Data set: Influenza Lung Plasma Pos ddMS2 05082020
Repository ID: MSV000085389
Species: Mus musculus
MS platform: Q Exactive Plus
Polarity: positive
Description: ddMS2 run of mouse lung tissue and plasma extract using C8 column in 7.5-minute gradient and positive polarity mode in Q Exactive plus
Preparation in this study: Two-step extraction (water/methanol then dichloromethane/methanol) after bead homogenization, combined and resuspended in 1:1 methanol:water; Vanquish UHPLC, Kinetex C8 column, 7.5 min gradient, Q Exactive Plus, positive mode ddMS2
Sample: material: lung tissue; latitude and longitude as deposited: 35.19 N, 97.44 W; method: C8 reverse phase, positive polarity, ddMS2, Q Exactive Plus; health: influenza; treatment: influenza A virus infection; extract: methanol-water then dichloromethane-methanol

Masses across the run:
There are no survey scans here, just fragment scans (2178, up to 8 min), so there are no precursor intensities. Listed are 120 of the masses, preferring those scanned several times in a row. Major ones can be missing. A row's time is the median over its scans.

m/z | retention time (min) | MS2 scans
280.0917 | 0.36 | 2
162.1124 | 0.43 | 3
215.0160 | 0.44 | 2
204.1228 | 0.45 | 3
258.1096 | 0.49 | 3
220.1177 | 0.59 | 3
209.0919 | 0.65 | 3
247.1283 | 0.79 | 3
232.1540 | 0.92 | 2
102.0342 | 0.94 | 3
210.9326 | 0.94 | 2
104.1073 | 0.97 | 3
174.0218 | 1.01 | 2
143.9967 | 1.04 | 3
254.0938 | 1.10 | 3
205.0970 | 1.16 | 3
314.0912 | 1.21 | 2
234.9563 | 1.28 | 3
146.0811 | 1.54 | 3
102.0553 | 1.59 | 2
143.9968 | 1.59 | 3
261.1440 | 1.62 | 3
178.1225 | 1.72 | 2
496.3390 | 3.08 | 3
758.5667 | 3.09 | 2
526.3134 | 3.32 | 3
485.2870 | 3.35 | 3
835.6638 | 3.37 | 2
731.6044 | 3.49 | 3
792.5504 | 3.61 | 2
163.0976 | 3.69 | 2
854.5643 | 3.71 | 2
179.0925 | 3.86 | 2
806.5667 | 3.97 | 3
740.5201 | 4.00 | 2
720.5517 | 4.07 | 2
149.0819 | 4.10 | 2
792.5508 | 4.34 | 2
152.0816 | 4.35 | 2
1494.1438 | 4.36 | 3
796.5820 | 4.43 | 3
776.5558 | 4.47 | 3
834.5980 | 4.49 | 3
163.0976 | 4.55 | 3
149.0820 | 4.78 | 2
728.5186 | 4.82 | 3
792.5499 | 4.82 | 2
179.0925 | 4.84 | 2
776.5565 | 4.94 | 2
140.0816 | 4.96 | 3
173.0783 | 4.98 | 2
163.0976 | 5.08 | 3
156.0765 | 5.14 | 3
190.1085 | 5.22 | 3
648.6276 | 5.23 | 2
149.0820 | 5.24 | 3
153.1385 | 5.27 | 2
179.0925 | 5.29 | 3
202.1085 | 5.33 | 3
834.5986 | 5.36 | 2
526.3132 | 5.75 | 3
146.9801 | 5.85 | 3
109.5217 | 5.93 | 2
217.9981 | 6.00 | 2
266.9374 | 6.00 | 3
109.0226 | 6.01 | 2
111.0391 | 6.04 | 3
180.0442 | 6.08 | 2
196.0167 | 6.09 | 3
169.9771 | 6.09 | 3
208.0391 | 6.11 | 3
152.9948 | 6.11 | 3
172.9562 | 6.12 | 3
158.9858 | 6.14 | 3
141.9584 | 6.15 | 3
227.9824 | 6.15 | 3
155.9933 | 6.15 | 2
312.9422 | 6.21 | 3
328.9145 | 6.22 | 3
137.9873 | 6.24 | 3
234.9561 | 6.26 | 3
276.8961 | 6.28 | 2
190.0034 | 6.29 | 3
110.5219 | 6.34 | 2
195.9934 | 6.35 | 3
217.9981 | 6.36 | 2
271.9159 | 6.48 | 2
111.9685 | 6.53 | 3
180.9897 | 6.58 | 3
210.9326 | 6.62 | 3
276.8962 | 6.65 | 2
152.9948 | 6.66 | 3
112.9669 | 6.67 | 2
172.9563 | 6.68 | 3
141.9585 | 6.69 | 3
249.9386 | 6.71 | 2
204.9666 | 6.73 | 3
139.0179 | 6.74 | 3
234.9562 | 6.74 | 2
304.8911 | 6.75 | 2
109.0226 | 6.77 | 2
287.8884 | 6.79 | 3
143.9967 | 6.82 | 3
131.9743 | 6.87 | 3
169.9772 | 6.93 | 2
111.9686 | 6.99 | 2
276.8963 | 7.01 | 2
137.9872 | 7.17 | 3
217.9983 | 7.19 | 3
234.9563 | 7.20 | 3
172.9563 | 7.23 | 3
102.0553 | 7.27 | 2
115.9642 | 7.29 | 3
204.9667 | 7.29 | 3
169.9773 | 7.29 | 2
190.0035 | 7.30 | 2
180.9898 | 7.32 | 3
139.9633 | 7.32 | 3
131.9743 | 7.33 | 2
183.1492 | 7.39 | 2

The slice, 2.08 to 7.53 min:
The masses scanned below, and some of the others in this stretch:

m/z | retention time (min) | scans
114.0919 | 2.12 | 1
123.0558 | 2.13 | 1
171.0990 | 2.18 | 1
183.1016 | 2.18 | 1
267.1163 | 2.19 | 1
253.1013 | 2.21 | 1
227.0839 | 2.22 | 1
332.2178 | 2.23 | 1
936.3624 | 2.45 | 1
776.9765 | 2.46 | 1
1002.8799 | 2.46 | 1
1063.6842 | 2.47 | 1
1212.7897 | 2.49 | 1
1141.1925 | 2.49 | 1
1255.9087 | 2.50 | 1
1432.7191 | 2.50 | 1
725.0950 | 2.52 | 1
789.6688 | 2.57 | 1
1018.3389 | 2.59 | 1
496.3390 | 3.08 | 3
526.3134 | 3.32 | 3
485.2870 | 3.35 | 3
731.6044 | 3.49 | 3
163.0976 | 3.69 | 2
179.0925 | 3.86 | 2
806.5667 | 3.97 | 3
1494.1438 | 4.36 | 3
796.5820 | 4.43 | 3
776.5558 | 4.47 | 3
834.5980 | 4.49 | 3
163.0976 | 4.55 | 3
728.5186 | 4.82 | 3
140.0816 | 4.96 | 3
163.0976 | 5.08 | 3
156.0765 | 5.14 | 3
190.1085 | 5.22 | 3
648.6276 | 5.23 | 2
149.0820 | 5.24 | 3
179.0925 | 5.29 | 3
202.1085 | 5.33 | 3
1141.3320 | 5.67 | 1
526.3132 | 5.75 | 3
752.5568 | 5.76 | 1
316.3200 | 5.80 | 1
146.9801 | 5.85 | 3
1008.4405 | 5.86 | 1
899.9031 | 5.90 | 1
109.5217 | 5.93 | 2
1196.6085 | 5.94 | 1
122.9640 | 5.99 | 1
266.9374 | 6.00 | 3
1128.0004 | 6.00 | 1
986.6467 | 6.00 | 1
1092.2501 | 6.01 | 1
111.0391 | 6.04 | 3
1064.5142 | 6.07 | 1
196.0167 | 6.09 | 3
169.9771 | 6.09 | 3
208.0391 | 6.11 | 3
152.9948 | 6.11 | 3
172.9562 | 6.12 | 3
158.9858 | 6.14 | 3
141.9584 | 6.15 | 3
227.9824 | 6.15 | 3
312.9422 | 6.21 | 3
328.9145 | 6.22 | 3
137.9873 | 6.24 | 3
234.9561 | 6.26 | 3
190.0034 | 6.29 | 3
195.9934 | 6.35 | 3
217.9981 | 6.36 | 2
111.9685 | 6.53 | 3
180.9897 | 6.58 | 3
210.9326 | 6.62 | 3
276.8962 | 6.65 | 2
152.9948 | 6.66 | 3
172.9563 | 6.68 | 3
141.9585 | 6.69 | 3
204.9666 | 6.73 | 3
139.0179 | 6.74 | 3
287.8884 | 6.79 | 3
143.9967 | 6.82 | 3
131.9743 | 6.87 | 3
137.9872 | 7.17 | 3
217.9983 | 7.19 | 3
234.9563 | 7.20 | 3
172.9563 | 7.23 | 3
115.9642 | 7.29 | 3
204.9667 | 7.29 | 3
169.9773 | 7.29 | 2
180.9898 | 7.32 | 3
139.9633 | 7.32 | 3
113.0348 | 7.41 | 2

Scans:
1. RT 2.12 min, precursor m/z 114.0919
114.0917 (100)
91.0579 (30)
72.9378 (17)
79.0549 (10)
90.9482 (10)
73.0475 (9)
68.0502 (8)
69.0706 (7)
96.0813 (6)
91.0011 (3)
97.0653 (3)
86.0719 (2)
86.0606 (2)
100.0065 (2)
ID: Ion C6H12NO+, likely [M+H]+ of C6H11NO; structure open.

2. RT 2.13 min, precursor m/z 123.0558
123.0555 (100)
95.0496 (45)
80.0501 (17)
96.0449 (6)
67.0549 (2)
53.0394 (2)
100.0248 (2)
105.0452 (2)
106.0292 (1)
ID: The ion is C6H7N2O+.

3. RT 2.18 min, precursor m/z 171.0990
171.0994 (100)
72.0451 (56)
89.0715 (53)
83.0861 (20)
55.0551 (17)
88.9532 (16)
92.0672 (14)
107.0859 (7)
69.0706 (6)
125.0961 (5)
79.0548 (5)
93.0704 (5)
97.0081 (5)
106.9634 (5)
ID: The ion is C7H16NaO3+. This ion alone may not settle the call.

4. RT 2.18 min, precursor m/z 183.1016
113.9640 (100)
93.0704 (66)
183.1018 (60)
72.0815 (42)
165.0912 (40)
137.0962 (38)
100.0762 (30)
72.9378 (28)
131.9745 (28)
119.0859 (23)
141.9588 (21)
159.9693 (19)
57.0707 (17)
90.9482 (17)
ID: Ion C10H15O3+, likely [M+H]+ of C10H14O3; structure open. Much of the strong signal is not assigned to this ion.

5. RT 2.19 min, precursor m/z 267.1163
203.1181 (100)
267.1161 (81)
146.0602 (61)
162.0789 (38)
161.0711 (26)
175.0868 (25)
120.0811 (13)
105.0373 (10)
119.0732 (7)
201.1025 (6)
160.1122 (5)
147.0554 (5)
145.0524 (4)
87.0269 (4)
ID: Tentative composition C13H19N2O2S+. This scan alone may not settle the call.
Assigned peaks: 87.0269 C4H7S+; 105.0373 C4H9OS+; 120.0811 C8H10N+; 146.0602 C9H8NO+; 147.0554 C8H7N2O+; 160.1122 C11H14N+; 161.0711 C9H9N2O+; 162.0789 C9H10N2O+•; 175.0868 C10H11N2O+ (C3H8OS lost); 201.1025 C12H13N2O+; 203.1181 C12H15N2O+ (CH4OS lost); 267.1161 C13H19N2O2S+ (precursor)

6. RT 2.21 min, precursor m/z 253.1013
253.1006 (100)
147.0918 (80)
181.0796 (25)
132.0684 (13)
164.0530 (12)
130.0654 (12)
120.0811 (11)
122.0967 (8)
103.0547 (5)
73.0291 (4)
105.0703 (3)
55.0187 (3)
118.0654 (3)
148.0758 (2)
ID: Ion C12H17N2O2S+, likely [M+H]+ of C12H16N2O2S; structure open.
Possible structures for C12H16N2O2S [M+H]+ (probability): Cc1cccc(C)c1N=C(N)SCCC(=O)O (in silico), p=0.17; none of these, p=0.83
Assigned peaks: 73.0291 C3H5O2+; 103.0547 C8H7+; 105.0703 C8H9+; 120.0811 C8H10N+; 122.0967 C8H12N+; 130.0654 C9H8N+; 132.0684 C8H8N2+•; 147.0918 C9H11N2+; 164.0530 C9H10NS+ (C3H7NO2 lost); 181.0796 C9H13N2S+ (C3H4O2 lost); 253.1006 C12H17N2O2S+ (precursor)

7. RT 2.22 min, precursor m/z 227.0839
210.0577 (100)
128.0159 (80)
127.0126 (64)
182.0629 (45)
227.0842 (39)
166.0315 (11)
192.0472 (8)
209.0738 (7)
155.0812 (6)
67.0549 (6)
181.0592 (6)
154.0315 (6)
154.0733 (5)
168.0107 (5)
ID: Probably not a sample metabolite as such: iron adduct ion, FeC9H19N2O+.

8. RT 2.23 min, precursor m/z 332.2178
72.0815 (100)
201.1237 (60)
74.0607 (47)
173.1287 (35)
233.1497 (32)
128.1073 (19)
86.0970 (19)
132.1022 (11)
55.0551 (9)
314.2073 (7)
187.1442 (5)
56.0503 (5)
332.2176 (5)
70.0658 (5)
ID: Ion C15H30N3O5+, likely [M+H]+ of C15H29N3O5; structure open. Class: Polypeptides.
Possible structures for C15H29N3O5 [M+H]+ (probability): Leu-Thr-Val, CC(C)CC(N)C(=O)NC(C(=O)NC(C(=O)O)C(C)C)C(C)O, p=0.07; Val-Thr-Leu, CC(C)CC(NC(=O)C(NC(=O)C(N)C(C)C)C(C)O)C(=O)O, p=0.07; none of these, p=0.86
Assigned peaks: 55.0551 C4H7+; 56.0503 C3H6N+; 70.0658 C4H8N+; 72.0815 C4H10N+; 74.0607 C3H8NO+; 86.0970 C5H12N+; 128.1073 C7H14NO+; 132.1022 C6H14NO2+; 173.1287 C8H17N2O2+; 187.1442 C9H19N2O2+; 201.1237 C9H17N2O3+; 233.1497 C10H21N2O4+ (C5H9NO lost); 314.2073 C15H28N3O4+ (H2O lost); 332.2176 C15H30N3O5+ (precursor)

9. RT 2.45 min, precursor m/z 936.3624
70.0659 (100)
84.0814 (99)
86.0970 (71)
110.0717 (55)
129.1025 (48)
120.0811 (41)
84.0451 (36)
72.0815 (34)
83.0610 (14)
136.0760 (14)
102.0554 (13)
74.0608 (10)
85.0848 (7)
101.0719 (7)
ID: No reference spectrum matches. Formula: undetermined. Low-mass fragments fit 120.0811 C8H10N+, 110.0717 C5H8N3+, 102.0554 C4H8NO2+, 101.0719 C4H9N2O+, 86.0970 C5H12N+, 84.0814 C5H10N+, 84.0451 C4H6NO+, 83.0610 C4H7N2+, 74.0608 C3H8NO+, 72.0815 C4H10N+, 70.0659 C4H8N+.

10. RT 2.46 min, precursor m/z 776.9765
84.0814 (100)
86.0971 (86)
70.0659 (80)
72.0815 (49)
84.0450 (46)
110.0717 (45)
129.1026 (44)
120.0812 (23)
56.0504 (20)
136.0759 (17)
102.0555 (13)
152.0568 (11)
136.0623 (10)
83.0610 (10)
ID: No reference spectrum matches. Formula: undetermined. Low-mass fragments fit 136.0623 C5H6N5+, 129.1026 C6H13N2O+, 120.0812 C8H10N+, 110.0717 C5H8N3+, 102.0555 C4H8NO2+, 86.0971 C5H12N+, 84.0814 C5H10N+, 84.0450 C4H6NO+, 83.0610 C4H7N2+, 72.0815 C4H10N+, 70.0659 C4H8N+, 56.0504 C3H6N+.

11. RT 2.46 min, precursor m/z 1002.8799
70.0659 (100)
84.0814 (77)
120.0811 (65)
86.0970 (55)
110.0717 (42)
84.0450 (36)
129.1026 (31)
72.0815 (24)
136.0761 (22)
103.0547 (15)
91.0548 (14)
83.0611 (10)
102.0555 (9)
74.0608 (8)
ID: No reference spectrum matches. Formula: undetermined. Low-mass fragments fit 136.0761 C8H10NO+, 120.0811 C8H10N+, 110.0717 C5H8N3+, 103.0547 C8H7+, 102.0555 C4H8NO2+, 91.0548 C7H7+, 86.0970 C5H12N+, 84.0814 C5H10N+, 84.0450 C4H6NO+, 83.0611 C4H7N2+, 74.0608 C3H8NO+, 72.0815 C4H10N+, 70.0659 C4H8N+.

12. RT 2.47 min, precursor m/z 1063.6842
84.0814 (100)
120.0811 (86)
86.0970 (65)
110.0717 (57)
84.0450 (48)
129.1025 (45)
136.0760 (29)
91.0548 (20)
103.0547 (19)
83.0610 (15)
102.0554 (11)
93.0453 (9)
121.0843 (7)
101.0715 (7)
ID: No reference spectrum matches. Formula: undetermined. Low-mass fragments fit 120.0811 C8H10N+, 110.0717 C5H8N3+, 103.0547 C8H7+, 102.0554 C4H8NO2+, 101.0715 C4H9N2O+, 93.0453 C5H5N2+, 91.0548 C7H7+, 86.0970 C5H12N+, 84.0814 C5H10N+, 84.0450 C4H6NO+, 83.0610 C4H7N2+.

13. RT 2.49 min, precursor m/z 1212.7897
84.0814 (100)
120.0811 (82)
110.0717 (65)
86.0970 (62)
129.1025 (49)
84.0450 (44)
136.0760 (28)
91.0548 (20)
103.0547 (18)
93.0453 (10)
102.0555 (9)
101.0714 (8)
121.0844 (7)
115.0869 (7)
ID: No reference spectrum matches. Formula: undetermined. Low-mass fragments fit 120.0811 C8H10N+, 115.0869 C5H11N2O+, 110.0717 C5H8N3+, 103.0547 C8H7+, 102.0555 C4H8NO2+, 101.0714 C4H9N2O+, 93.0453 C5H5N2+, 91.0548 C7H7+, 86.0970 C5H12N+, 84.0814 C5H10N+, 84.0450 C4H6NO+.

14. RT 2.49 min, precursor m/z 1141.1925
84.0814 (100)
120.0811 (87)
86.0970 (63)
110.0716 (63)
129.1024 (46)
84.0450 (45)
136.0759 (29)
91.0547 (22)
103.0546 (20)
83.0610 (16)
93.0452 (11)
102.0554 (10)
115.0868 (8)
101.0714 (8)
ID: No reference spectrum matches. Formula: undetermined. Low-mass fragments fit 120.0811 C8H10N+, 115.0868 C5H11N2O+, 110.0716 C5H8N3+, 103.0546 C8H7+, 102.0554 C4H8NO2+, 101.0714 C4H9N2O+, 93.0452 C5H5N2+, 91.0547 C7H7+, 86.0970 C5H12N+, 84.0814 C5H10N+, 84.0450 C4H6NO+, 83.0610 C4H7N2+.

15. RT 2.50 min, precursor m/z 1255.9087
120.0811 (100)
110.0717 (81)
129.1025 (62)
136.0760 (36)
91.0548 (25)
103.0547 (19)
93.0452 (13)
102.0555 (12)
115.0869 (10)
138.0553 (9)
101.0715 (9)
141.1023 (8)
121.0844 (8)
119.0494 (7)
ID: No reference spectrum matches. Formula: undetermined. Low-mass fragments fit 120.0811 C8H10N+, 115.0869 C5H11N2O+, 110.0717 C5H8N3+, 103.0547 C8H7+, 102.0555 C4H8NO2+, 101.0715 C4H9N2O+, 93.0452 C5H5N2+, 91.0548 C7H7+.

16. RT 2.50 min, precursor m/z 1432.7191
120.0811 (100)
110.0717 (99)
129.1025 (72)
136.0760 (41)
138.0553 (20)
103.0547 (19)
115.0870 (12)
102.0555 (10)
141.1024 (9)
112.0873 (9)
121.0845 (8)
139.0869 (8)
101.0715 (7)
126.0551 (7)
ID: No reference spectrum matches. Formula: undetermined. Low-mass fragments fit 136.0760 C8H10NO+, 120.0811 C8H10N+, 115.0870 C5H11N2O+, 112.0873 C5H10N3+, 110.0717 C5H8N3+, 103.0547 C8H7+, 102.0555 C4H8NO2+, 101.0715 C4H9N2O+.

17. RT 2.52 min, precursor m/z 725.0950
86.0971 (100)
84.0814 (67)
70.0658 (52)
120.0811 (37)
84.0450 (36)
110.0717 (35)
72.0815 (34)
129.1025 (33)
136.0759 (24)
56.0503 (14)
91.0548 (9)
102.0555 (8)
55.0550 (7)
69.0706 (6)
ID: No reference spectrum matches. Formula: undetermined. Low-mass fragments fit 120.0811 C8H10N+, 110.0717 C5H8N3+, 102.0555 C4H8NO2+, 91.0548 C7H7+, 86.0971 C5H12N+, 84.0814 C5H10N+, 84.0450 C4H6NO+, 72.0815 C4H10N+, 70.0658 C4H8N+, 69.0706 C5H9+, 56.0503 C3H6N+, 55.0550 C4H7+.

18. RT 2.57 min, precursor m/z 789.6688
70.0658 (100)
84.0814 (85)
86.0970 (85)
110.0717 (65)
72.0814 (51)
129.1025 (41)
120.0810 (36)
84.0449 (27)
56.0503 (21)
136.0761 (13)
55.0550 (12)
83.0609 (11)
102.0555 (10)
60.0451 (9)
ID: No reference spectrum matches. Formula: undetermined. Low-mass fragments fit 136.0761 C8H10NO+, 120.0810 C8H10N+, 110.0717 C5H8N3+, 102.0555 C4H8NO2+, 86.0970 C5H12N+, 84.0814 C5H10N+, 84.0449 C4H6NO+, 83.0609 C4H7N2+, 72.0814 C4H10N+, 70.0658 C4H8N+, 60.0451 C2H6NO+, 56.0503 C3H6N+, 55.0550 C4H7+.

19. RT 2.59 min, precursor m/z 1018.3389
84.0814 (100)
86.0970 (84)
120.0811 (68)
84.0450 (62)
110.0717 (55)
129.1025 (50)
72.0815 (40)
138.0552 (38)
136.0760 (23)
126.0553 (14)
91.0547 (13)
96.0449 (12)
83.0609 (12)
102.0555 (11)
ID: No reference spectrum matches. Formula: undetermined. Low-mass fragments fit 120.0811 C8H10N+, 110.0717 C5H8N3+, 102.0555 C4H8NO2+, 96.0449 C5H6NO+, 91.0547 C7H7+, 86.0970 C5H12N+, 84.0814 C5H10N+, 84.0450 C4H6NO+, 83.0609 C4H7N2+, 72.0815 C4H10N+.

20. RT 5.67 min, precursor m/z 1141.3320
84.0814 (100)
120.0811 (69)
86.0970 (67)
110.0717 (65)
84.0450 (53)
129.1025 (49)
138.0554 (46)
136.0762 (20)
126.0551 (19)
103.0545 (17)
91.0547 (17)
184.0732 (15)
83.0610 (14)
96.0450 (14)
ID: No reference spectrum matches. Formula: undetermined. Low-mass fragments fit 138.0554 C7H8NO2+, 136.0762 C8H10NO+, 120.0811 C8H10N+, 110.0717 C5H8N3+, 103.0545 C8H7+, 96.0450 C5H6NO+, 91.0547 C7H7+, 86.0970 C5H12N+, 84.0814 C5H10N+, 84.0450 C4H6NO+, 83.0610 C4H7N2+.

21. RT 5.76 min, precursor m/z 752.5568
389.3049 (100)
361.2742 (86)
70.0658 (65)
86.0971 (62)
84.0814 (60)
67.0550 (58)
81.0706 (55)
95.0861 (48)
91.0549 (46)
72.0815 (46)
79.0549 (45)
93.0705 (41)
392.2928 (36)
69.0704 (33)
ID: Tentative composition C43H79NO7P+. Class: Glycerophospholipids.
Assigned peaks: 67.0550 C5H7+; 69.0704 C5H9+; 70.0658 C4H8N+; 72.0815 C4H10N+; 79.0549 C6H7+; 81.0706 C6H9+; 84.0814 C5H10N+; 86.0971 C5H12N+; 91.0549 C7H7+; 93.0705 C7H9+; 95.0861 C7H11+; 361.2742 C23H37O3+; 389.3049 C25H41O3+; 392.2928 C20H43NO4P+

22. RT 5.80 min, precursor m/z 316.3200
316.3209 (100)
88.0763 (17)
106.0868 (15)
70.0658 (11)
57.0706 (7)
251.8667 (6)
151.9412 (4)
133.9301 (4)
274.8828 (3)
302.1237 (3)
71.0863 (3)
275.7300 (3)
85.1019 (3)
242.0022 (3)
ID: Ion C19H42NO2+, likely [M+H]+ of C19H41NO2; structure open. This scan alone may not settle the call.
Possible structures (probability): 2-[2-hydroxyethyl(pentadecyl)amino]ethanol, CCCCCCCCCCCCCCCN(CCO)CCO as [M+H]+, p=0.31; Methyl stearate, CCCCCCCCCCCCCCCCCC(=O)OC as [M+NH4]+, p=0.11; FA 19:0, CCCCCCCCCCCCCCCCCCC(=O)O as [M+NH4]+, p=0.11; none of these, p=0.47
Assigned peaks: 57.0706 C4H9+; 70.0658 C4H8N+; 71.0863 C5H11+; 85.1019 C6H13+; 88.0763 C4H10NO+; 106.0868 C4H12NO2+; 316.3209 C19H42NO2+ (precursor)

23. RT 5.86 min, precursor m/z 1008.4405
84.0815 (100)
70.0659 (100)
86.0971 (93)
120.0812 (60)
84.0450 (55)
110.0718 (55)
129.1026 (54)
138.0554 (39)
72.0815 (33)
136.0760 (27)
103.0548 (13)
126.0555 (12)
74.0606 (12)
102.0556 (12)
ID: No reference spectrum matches. Formula: undetermined. Low-mass fragments fit 138.0554 C7H8NO2+, 129.1026 C6H13N2O+, 126.0555 C6H8NO2+, 120.0812 C8H10N+, 110.0718 C5H8N3+, 103.0548 C8H7+, 102.0556 C4H8NO2+, 86.0971 C5H12N+, 84.0815 C5H10N+, 84.0450 C4H6NO+, 74.0606 C3H8NO+, 72.0815 C4H10N+, 70.0659 C4H8N+.

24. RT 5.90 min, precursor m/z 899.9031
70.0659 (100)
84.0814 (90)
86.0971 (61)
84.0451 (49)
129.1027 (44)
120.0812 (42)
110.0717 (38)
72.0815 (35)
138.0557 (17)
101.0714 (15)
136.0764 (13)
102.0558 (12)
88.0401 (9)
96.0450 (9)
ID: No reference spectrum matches. Formula: undetermined. Low-mass fragments fit 138.0557 C7H8NO2+, 136.0764 C8H10NO+, 129.1027 C6H13N2O+, 120.0812 C8H10N+, 110.0717 C5H8N3+, 102.0558 C4H8NO2+, 101.0714 C4H9N2O+, 96.0450 C5H6NO+, 88.0401 C3H6NO2+, 86.0971 C5H12N+, 84.0814 C5H10N+, 84.0451 C4H6NO+, 72.0815 C4H10N+, 70.0659 C4H8N+.

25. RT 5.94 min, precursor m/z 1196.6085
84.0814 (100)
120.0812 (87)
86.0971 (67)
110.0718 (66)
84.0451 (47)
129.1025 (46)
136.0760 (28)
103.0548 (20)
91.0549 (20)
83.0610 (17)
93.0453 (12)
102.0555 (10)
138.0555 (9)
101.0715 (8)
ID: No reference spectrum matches. Formula: undetermined. Low-mass fragments fit 138.0555 C7H8NO2+, 120.0812 C8H10N+, 110.0718 C5H8N3+, 103.0548 C8H7+, 102.0555 C4H8NO2+, 101.0715 C4H9N2O+, 93.0453 C5H5N2+, 91.0549 C7H7+, 86.0971 C5H12N+, 84.0814 C5H10N+, 84.0451 C4H6NO+, 83.0610 C4H7N2+.

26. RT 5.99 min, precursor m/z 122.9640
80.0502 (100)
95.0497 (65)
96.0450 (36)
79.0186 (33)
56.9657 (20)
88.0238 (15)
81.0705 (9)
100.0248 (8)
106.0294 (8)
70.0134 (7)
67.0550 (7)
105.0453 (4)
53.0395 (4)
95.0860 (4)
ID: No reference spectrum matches. Formula: undetermined.

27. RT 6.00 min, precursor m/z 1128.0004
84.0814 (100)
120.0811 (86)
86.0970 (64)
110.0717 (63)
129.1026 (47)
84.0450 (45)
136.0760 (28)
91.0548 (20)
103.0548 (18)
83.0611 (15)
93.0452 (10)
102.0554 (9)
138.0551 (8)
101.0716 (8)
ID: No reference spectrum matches. Formula: undetermined. Low-mass fragments fit 129.1026 C6H13N2O+, 120.0811 C8H10N+, 110.0717 C5H8N3+, 103.0548 C8H7+, 102.0554 C4H8NO2+, 101.0716 C4H9N2O+, 93.0452 C5H5N2+, 91.0548 C7H7+, 86.0970 C5H12N+, 84.0814 C5H10N+, 84.0450 C4H6NO+, 83.0611 C4H7N2+.

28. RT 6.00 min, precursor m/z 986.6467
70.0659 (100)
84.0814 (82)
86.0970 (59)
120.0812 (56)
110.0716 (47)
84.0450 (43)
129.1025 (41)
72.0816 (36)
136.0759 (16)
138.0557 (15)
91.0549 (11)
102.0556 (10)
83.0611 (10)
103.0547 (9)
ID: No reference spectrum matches. Formula: undetermined. Low-mass fragments fit 138.0557 C7H8NO2+, 120.0812 C8H10N+, 110.0716 C5H8N3+, 103.0547 C8H7+, 102.0556 C4H8NO2+, 91.0549 C7H7+, 86.0970 C5H12N+, 84.0814 C5H10N+, 84.0450 C4H6NO+, 83.0611 C4H7N2+, 72.0816 C4H10N+, 70.0659 C4H8N+.

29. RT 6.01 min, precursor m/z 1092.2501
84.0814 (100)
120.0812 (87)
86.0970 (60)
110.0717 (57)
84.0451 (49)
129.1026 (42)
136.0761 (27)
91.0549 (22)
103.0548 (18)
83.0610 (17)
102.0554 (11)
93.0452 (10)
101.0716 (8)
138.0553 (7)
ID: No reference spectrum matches. Formula: undetermined. Low-mass fragments fit 138.0553 C7H8NO2+, 136.0761 C8H10NO+, 129.1026 C6H13N2O+, 120.0812 C8H10N+, 110.0717 C5H8N3+, 103.0548 C8H7+, 102.0554 C4H8NO2+, 101.0716 C4H9N2O+, 93.0452 C5H5N2+, 91.0549 C7H7+, 86.0970 C5H12N+, 84.0814 C5H10N+, 84.0451 C4H6NO+, 83.0610 C4H7N2+.

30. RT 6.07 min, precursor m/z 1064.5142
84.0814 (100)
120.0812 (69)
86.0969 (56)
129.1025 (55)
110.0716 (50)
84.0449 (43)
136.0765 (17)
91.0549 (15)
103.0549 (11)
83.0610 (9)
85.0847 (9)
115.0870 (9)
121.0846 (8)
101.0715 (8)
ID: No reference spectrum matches. Formula: undetermined. Low-mass fragments fit 136.0765 C8H10NO+, 120.0812 C8H10N+, 115.0870 C5H11N2O+, 110.0716 C5H8N3+, 103.0549 C8H7+, 101.0715 C4H9N2O+, 91.0549 C7H7+, 86.0969 C5H12N+, 84.0814 C5H10N+, 84.0449 C4H6NO+, 83.0610 C4H7N2+.

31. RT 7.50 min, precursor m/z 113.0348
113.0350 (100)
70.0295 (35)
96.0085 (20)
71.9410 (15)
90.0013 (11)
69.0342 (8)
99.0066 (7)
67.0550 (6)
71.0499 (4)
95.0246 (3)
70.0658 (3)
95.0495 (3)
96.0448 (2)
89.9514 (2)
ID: [M+H]+ of C4H4N2O2, probably Uracil, O=c1cc[nH]c(=O)[nH]1.
Possible structures for C4H4N2O2 [M+H]+ (probability): Uracil, O=c1cc[nH]c(=O)[nH]1, p=0.73; none of these, p=0.27
Assigned peaks: 70.0295 C3H4NO+ (HNCO lost); 95.0246 C4H3N2O+ (H2O lost); 96.0085 C4H2NO2+ (NH3 lost); 113.0350 C4H5N2O2+ (precursor)

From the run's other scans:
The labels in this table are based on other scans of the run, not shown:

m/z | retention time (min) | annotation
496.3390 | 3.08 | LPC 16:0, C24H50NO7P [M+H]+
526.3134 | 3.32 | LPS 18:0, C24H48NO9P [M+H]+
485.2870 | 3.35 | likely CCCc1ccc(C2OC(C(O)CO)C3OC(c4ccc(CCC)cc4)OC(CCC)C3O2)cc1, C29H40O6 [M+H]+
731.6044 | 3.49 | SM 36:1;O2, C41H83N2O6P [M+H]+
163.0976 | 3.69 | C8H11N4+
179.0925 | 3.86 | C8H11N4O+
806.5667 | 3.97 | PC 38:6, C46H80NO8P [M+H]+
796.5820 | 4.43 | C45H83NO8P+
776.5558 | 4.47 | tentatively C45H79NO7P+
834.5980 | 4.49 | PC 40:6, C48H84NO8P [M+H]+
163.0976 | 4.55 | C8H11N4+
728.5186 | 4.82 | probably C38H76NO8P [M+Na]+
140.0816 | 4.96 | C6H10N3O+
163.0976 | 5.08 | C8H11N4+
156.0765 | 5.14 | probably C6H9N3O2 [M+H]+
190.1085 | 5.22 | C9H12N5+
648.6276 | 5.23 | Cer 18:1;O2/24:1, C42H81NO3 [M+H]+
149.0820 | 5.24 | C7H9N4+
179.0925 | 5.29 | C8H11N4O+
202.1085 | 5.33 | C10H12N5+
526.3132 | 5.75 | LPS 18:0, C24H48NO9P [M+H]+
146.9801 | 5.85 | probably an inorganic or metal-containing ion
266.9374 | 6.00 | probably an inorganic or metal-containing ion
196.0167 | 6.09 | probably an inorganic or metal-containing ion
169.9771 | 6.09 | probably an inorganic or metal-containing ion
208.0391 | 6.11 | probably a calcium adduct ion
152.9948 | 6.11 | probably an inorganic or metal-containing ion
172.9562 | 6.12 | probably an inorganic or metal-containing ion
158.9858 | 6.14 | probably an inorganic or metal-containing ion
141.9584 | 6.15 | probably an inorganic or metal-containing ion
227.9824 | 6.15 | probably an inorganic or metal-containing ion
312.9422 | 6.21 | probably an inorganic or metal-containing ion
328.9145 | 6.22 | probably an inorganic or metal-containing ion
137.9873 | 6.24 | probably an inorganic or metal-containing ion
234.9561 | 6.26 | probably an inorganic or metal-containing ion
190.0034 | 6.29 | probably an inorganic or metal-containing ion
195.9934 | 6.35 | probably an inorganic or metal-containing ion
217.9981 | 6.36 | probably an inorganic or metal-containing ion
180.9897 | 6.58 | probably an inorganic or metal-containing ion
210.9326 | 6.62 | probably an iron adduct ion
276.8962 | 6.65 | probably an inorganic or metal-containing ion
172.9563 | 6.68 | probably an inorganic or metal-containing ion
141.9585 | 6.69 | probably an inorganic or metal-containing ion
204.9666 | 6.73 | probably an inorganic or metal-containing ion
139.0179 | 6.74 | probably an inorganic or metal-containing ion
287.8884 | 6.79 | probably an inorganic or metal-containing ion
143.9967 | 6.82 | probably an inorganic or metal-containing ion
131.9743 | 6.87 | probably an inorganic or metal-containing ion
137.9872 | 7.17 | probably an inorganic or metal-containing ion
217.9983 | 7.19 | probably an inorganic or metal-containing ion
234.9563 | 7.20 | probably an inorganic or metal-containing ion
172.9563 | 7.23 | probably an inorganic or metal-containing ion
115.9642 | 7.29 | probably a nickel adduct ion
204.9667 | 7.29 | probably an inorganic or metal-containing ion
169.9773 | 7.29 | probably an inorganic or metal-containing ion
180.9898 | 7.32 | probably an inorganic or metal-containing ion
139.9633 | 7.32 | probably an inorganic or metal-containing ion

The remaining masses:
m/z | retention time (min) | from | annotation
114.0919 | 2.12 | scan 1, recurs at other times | probably C6H11NO [M+H]+ (perhaps background, or a peak's tail)
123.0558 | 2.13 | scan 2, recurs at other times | probably C6H7N2O+ (perhaps background, or a peak's tail)
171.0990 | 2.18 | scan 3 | probably C7H16NaO3+
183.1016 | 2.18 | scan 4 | probably C10H14O3 [M+H]+ (the spectrum may be mixed)
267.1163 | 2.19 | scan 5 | tentatively C13H19N2O2S+
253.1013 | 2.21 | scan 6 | probably C12H16N2O2S [M+H]+
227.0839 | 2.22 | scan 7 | probably an iron adduct ion
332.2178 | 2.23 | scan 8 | probably C15H29N3O5 [M+H]+
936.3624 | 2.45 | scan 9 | unlabelled
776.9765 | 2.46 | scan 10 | unlabelled
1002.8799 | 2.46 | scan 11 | unlabelled
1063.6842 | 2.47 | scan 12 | unlabelled
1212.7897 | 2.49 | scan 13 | unlabelled
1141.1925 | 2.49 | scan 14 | unlabelled
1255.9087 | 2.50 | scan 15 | unlabelled
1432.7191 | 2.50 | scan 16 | unlabelled
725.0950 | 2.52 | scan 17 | unlabelled
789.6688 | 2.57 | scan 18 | unlabelled
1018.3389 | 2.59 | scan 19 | unlabelled
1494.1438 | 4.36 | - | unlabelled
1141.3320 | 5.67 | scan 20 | unlabelled
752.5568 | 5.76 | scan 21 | tentatively C43H79NO7P+
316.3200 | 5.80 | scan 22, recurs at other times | probably C19H41NO2 [M+H]+ (perhaps background, or a peak's tail)
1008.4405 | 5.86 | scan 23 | unlabelled
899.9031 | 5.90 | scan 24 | unlabelled
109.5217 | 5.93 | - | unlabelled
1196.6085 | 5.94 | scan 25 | unlabelled
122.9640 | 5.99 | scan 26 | unlabelled
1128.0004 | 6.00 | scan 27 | unlabelled
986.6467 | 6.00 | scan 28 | unlabelled
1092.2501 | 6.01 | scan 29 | unlabelled
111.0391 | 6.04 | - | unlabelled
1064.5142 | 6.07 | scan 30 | unlabelled
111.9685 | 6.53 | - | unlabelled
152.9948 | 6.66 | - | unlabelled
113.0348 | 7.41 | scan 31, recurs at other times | likely Uracil, C4H4N2O2 [M+H]+ (perhaps background, or a peak's tail)